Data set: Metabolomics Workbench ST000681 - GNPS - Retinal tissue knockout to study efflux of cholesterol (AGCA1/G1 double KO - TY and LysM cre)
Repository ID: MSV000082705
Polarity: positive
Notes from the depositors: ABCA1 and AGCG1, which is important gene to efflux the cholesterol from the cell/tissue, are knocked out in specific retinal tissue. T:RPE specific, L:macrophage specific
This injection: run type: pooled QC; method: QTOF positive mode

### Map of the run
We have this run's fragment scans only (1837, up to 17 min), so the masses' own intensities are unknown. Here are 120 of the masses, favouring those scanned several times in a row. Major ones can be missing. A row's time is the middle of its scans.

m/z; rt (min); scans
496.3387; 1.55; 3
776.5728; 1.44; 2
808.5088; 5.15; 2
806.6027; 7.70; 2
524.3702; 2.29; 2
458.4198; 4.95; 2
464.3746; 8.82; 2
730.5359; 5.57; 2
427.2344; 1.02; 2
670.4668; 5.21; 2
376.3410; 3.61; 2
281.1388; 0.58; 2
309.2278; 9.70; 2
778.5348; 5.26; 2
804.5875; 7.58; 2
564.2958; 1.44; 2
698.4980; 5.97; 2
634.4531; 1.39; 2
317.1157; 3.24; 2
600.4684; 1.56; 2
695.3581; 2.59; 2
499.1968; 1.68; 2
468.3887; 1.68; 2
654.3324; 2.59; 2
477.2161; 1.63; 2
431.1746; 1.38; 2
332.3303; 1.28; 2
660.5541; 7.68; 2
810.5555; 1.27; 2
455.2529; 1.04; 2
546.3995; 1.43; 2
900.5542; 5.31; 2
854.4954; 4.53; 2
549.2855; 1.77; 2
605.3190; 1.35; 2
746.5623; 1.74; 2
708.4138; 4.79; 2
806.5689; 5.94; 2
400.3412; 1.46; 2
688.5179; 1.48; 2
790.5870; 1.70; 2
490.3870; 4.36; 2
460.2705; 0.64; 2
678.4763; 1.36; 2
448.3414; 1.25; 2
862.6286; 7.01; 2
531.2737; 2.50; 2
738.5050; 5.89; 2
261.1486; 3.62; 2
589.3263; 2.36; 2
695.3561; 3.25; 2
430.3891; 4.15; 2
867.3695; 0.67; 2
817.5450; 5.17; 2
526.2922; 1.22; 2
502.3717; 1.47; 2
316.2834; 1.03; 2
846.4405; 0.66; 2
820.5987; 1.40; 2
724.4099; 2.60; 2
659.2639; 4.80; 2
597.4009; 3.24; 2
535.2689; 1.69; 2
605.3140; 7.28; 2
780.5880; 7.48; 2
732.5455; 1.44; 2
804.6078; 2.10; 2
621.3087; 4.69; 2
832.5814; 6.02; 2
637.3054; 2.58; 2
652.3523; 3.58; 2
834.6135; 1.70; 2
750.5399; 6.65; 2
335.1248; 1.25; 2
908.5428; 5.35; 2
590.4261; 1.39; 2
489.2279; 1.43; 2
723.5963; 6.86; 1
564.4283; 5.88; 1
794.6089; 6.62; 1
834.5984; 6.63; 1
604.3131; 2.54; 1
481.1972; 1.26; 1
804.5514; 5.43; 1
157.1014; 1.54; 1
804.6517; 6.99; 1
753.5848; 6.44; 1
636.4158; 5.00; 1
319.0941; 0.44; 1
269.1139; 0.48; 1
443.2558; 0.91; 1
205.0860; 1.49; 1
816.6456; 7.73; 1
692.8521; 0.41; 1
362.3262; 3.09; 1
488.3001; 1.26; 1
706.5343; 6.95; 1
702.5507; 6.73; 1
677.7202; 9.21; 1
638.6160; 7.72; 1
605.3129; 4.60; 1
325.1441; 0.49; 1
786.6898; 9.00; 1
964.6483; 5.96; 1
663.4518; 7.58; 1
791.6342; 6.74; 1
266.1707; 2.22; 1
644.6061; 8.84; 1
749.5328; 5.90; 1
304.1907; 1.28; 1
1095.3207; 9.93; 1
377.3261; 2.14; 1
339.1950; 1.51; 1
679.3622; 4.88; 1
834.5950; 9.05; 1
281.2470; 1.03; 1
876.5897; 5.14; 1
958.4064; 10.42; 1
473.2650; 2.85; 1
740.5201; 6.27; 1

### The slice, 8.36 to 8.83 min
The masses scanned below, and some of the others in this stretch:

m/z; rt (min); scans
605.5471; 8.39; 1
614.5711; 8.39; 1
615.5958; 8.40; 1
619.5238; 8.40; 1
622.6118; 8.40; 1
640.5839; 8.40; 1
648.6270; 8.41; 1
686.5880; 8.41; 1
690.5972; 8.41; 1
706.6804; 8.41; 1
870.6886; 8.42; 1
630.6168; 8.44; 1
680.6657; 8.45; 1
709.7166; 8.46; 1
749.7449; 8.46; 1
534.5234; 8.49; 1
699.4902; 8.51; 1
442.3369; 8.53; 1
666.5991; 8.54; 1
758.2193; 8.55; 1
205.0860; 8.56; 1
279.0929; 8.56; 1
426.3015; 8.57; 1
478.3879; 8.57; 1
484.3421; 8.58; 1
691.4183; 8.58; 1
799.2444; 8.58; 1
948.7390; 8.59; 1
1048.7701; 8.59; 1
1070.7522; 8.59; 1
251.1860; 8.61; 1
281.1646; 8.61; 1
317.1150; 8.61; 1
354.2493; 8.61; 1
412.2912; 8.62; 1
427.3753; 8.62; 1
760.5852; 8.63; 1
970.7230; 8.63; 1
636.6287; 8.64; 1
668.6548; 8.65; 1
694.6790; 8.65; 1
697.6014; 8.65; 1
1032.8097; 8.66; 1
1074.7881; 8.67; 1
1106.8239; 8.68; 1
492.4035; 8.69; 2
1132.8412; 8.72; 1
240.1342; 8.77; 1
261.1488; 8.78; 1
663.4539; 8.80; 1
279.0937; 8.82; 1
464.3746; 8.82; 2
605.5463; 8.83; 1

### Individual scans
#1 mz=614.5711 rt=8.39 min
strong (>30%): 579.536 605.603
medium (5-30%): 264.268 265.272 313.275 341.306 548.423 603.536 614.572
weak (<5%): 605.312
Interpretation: Ion formula probably C37H76NO5+.
Assigned peaks: 264.268 C18H34N+ | 313.275 C19H37O3+ | 341.306 C21H41O3+ | 579.536 C37H71O4+ (loss of H2O + NH3) | 614.572 C37H76NO5+ (precursor)

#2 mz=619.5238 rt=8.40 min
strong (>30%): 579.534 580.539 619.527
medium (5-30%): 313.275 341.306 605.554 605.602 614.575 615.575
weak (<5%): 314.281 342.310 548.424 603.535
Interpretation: Ion formula C37H72NaO5+; adduct and structure open. Another ion of the same compound would help confirm this.

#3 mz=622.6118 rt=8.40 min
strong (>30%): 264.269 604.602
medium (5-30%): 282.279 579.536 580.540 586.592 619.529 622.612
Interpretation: Cer 18:1;O2/22:0, C40H79NO3, [M+H]+; ceramide by its class-specific fragments. Double-bond positions are not determined.
Assigned peaks: 264.269 C18H34N+ | 282.279 C18H36NO+ | 586.592 C40H76NO+ (loss of 2 H2O) | 604.602 C40H78NO2+ (loss of H2O) | 622.612 C40H80NO3+ (precursor)

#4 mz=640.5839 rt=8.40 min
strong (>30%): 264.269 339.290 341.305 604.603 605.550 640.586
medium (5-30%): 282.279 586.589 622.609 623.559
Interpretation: Ion formula C39H78NO5+; adduct and structure open. Likely class: Glycerolipids.
Assigned peaks: 264.269 C18H34N+ | 282.279 C18H36NO+ | 339.290 C21H39O3+ | 341.305 C21H41O3+ | 605.550 C39H73O4+ (loss of H2O + NH3) | 623.559 C39H75O5+ (loss of NH3) | 640.586 C39H78NO5+ (precursor)

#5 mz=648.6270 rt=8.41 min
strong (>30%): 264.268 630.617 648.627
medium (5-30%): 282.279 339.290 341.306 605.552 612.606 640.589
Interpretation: Level 3: Cer 18:1;O2/24:1 | C42H81NO3 | [M+H]+.
Assigned peaks: 264.268 C18H34N+ | 282.279 C18H36NO+ | 339.290 C21H39O3+ | 341.306 C21H41O3+ | 612.606 C42H78NO+ (loss of 2 H2O) | 630.617 C42H80NO2+ (loss of H2O) | 648.627 C42H82NO3+ (precursor)

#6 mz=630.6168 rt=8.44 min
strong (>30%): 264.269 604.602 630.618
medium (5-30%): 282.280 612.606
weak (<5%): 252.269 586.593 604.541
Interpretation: Appears at about the same time as scan 5, and the two masses fit one molecule, C42H81NO3, as [M+H]+ there and [M+H-H2O]+ here. The ion is then C42H80NO2+.
Assigned peaks: 252.269 C17H34N+ | 264.269 C18H34N+ | 282.280 C18H36NO+ | 586.593 C40H76NO+ (loss of C2H4O) | 604.602 C40H78NO2+ (loss of C2H2) | 612.606 C42H78NO+ (loss of H2O) | 630.618 C42H80NO2+ (precursor)

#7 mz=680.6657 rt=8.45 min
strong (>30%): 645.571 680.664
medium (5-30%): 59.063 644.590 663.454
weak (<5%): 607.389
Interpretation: Likely inorganic or metal-containing ion. This scan alone may not settle the call.

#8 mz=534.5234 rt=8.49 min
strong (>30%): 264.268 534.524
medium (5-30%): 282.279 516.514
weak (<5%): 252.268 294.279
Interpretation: Ion formula C35H68NO2+; adduct and structure open.
Assigned peaks: 252.268 C17H34N+ | 264.268 C18H34N+ | 282.279 C18H36NO+ | 294.279 C19H36NO+ | 516.514 C35H66NO+ (loss of H2O) | 534.524 C35H68NO2+ (precursor)

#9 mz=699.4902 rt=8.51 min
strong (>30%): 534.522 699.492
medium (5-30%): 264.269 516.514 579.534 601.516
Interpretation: Ion formula C37H73NaO8P+; adduct and structure open. Another ion of the same compound would help confirm this.

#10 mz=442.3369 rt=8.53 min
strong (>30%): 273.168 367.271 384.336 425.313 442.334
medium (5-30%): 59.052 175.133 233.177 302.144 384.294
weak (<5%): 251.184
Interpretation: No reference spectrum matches. Formula: undetermined. Neutral losses: NH3 to 425.313.

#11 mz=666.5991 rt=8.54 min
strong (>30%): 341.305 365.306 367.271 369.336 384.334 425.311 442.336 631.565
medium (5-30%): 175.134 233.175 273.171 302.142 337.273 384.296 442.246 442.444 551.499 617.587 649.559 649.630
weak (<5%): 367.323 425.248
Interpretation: Ion formula C41H80NO5+; adduct and structure open.
Assigned peaks: 233.175 C12H25O4+ | 273.171 C14H25O5+ | 337.273 C21H37O3+ | 341.305 C21H41O3+ | 365.306 C23H41O3+ | 367.271 C21H37NO4+• | 367.323 C23H43O3+ | 369.336 C23H45O3+ | 631.565 C41H75O4+ (loss of H2O + NH3)

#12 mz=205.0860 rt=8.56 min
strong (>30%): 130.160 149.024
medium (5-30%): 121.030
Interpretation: Ion formula C12H13O3+; adduct and structure open. Likely class: Benzene and substituted derivatives.
Assigned peaks: 121.030 C7H5O2+ (loss of C5H8O) | 149.024 C8H5O3+ (loss of C4H8)

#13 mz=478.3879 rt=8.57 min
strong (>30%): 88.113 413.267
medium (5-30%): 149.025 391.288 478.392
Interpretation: Ion formula C29H52NO4+; adduct and structure open. This scan alone may not settle the call.

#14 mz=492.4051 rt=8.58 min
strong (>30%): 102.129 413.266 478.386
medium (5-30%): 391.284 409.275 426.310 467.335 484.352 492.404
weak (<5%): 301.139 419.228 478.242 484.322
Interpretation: Ion formula probably C30H54NO4+. This scan alone may not settle the call. Much of the strong signal is not assigned to this ion.

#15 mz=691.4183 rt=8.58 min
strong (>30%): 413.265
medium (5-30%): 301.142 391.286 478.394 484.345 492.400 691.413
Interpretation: Likely formula C40H60O8 ([M+Na]+, ion C40H60NaO8+). This scan alone may not settle the call.
Chance of each structure for C40H60O8 [M+Na]+: CCC(C)C(=O)c1c(O)c(CC=C(C)C)c(O)c(C(CCCCC(C)C)c2c(O)c(CC=C(C)C)c(O)c(C(O)C(C)CC)c2O)c1O (in silico) (0.11) | none of these (0.89)
Assigned peaks: 301.142 C16H22NaO4+ | 391.286 C24H39O4+ | 413.265 C24H38NaO4+ | 691.413 C40H60NaO8+ (precursor)

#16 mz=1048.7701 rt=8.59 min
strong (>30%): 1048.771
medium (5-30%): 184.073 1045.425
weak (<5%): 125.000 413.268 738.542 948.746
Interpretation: Ion formula probably C64H107NO8P+.
Assigned peaks: 125.000 C2H6O4P+ | 184.073 C5H15NO4P+ | 738.542 C42H77NO7P+ | 1048.771 C64H107NO8P+ (precursor)

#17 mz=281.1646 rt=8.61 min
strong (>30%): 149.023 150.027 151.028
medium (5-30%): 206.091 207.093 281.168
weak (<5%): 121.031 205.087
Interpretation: Ion formula probably C16H23O4+. The selected precursor is its M+2 isotope peak.

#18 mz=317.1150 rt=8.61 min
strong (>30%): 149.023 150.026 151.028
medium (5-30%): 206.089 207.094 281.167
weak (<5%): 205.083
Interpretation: Ion formula C16H22KO4+; adduct and structure open. Much of the strong signal is not assigned to this ion.

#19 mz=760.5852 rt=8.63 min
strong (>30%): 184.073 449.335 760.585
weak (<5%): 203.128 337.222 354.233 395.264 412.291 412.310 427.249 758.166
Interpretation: PC 34:1, C42H82NO8P, [M+H]+; phosphatidylcholine by its class-specific fragments.
Assigned peaks: 184.073 C5H15NO4P+ | 203.128 C10H19O4+ | 427.249 C19H40O8P+ | 760.585 C42H83NO8P+ (precursor)

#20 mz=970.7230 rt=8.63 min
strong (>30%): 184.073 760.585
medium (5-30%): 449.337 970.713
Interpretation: A weak lead: PC 50:8, C58H100NO8P, [M+H]+.
Assigned peaks: 184.073 C5H15NO4P+

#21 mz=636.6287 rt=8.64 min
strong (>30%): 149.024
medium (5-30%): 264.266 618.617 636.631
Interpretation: Ion formula C41H82NO3+; adduct and structure open.

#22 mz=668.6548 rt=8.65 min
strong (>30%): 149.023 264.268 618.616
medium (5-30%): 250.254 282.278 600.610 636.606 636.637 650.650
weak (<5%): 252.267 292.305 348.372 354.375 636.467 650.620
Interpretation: Likely formula C42H85NO4 ([M+H]+, ion C42H86NO4+). This scan alone may not settle the call.
Assigned peaks: 250.254 C17H32N+ | 264.268 C18H34N+ | 282.278 C18H36NO+ | 354.375 C23H48NO+ | 600.610 C41H78NO+ | 618.616 C41H80NO2+

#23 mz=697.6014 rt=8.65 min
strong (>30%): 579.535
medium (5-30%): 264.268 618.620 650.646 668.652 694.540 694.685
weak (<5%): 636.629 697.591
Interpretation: Likely inorganic or metal-containing ion.

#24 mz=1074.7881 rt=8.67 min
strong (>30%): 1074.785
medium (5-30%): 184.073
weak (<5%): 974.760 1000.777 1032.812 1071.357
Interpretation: A weak lead: PC 58:12, C66H108NO8P, [M+H]+. Another ion of the same compound would help confirm this.
Assigned peaks: 184.073 C5H15NO4P+ | 1074.785 C66H109NO8P+ (precursor)

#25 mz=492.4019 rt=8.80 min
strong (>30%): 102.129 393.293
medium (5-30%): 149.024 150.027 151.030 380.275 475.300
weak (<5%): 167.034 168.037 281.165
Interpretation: Ion formula probably C30H54NO4+. This scan alone may not settle the call.

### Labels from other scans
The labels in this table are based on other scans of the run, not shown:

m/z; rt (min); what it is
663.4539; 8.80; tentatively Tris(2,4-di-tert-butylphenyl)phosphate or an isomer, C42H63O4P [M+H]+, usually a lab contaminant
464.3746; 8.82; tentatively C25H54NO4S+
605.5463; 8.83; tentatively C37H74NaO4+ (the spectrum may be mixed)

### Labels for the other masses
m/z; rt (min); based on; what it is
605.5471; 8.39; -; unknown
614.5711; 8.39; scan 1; tentatively C37H76NO5+
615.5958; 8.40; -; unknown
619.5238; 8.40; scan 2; probably C37H72NaO5+
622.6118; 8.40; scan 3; Cer 18:1;O2/22:0, C40H79NO3 [M+H]+
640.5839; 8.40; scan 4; C39H78NO5+
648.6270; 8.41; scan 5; Cer 18:1;O2/24:1, C42H81NO3 [M+H]+
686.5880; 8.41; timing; probably [M+K]+ of the molecule that gives 648.6270 (Cer 18:1;O2/24:1)
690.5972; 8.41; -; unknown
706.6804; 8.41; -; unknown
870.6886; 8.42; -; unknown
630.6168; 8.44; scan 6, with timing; probably [M+H-H2O]+ of the molecule that gives 648.6270 (Cer 18:1;O2/24:1)
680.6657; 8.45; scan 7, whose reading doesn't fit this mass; unknown
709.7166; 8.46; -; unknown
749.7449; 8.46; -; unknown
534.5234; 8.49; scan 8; C35H68NO2+
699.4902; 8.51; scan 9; probably C37H73NaO8P+
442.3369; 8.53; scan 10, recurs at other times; unknown (perhaps background, or a peak's tail)
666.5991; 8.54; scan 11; C41H80NO5+
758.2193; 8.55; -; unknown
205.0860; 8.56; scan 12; C12H13O3+
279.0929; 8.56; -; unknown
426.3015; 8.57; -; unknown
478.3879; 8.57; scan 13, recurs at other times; probably C29H52NO4+ (perhaps background, or a peak's tail)
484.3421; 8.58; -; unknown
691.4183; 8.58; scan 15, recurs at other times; probably C40H60O8 [M+Na]+ (perhaps background, or a peak's tail)
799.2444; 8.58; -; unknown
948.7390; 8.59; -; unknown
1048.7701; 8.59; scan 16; tentatively C64H107NO8P+
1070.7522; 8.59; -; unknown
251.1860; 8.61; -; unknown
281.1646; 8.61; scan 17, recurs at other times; perhaps an isotope peak of C16H23O4+ (perhaps background, or a peak's tail)
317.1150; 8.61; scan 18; probably C16H22KO4+ (the spectrum may be mixed)
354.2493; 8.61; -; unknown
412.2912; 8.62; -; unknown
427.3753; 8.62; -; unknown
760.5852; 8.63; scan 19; PC 34:1, C42H82NO8P [M+H]+
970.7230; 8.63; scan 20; tentatively PC 50:8, C58H100NO8P [M+H]+
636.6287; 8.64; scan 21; probably C41H82NO3+
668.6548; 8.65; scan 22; probably C42H85NO4 [M+H]+
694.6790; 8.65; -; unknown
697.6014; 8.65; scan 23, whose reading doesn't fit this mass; unknown
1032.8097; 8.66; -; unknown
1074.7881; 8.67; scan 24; tentatively PC 58:12, C66H108NO8P [M+H]+
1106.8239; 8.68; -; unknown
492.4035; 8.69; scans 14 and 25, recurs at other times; tentatively C30H54NO4+ (the spectrum may be mixed) (perhaps background, or a peak's tail)
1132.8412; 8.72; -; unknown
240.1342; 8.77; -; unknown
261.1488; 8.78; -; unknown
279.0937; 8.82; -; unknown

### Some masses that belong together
- At 8.41 min, 3 masses probably come from one molecule, Cer 18:1;O2/24:1 (C42H81NO3): 648.6270 [M+H]+, 686.5880 [M+K]+ and 630.6168 [M+H-H2O]+.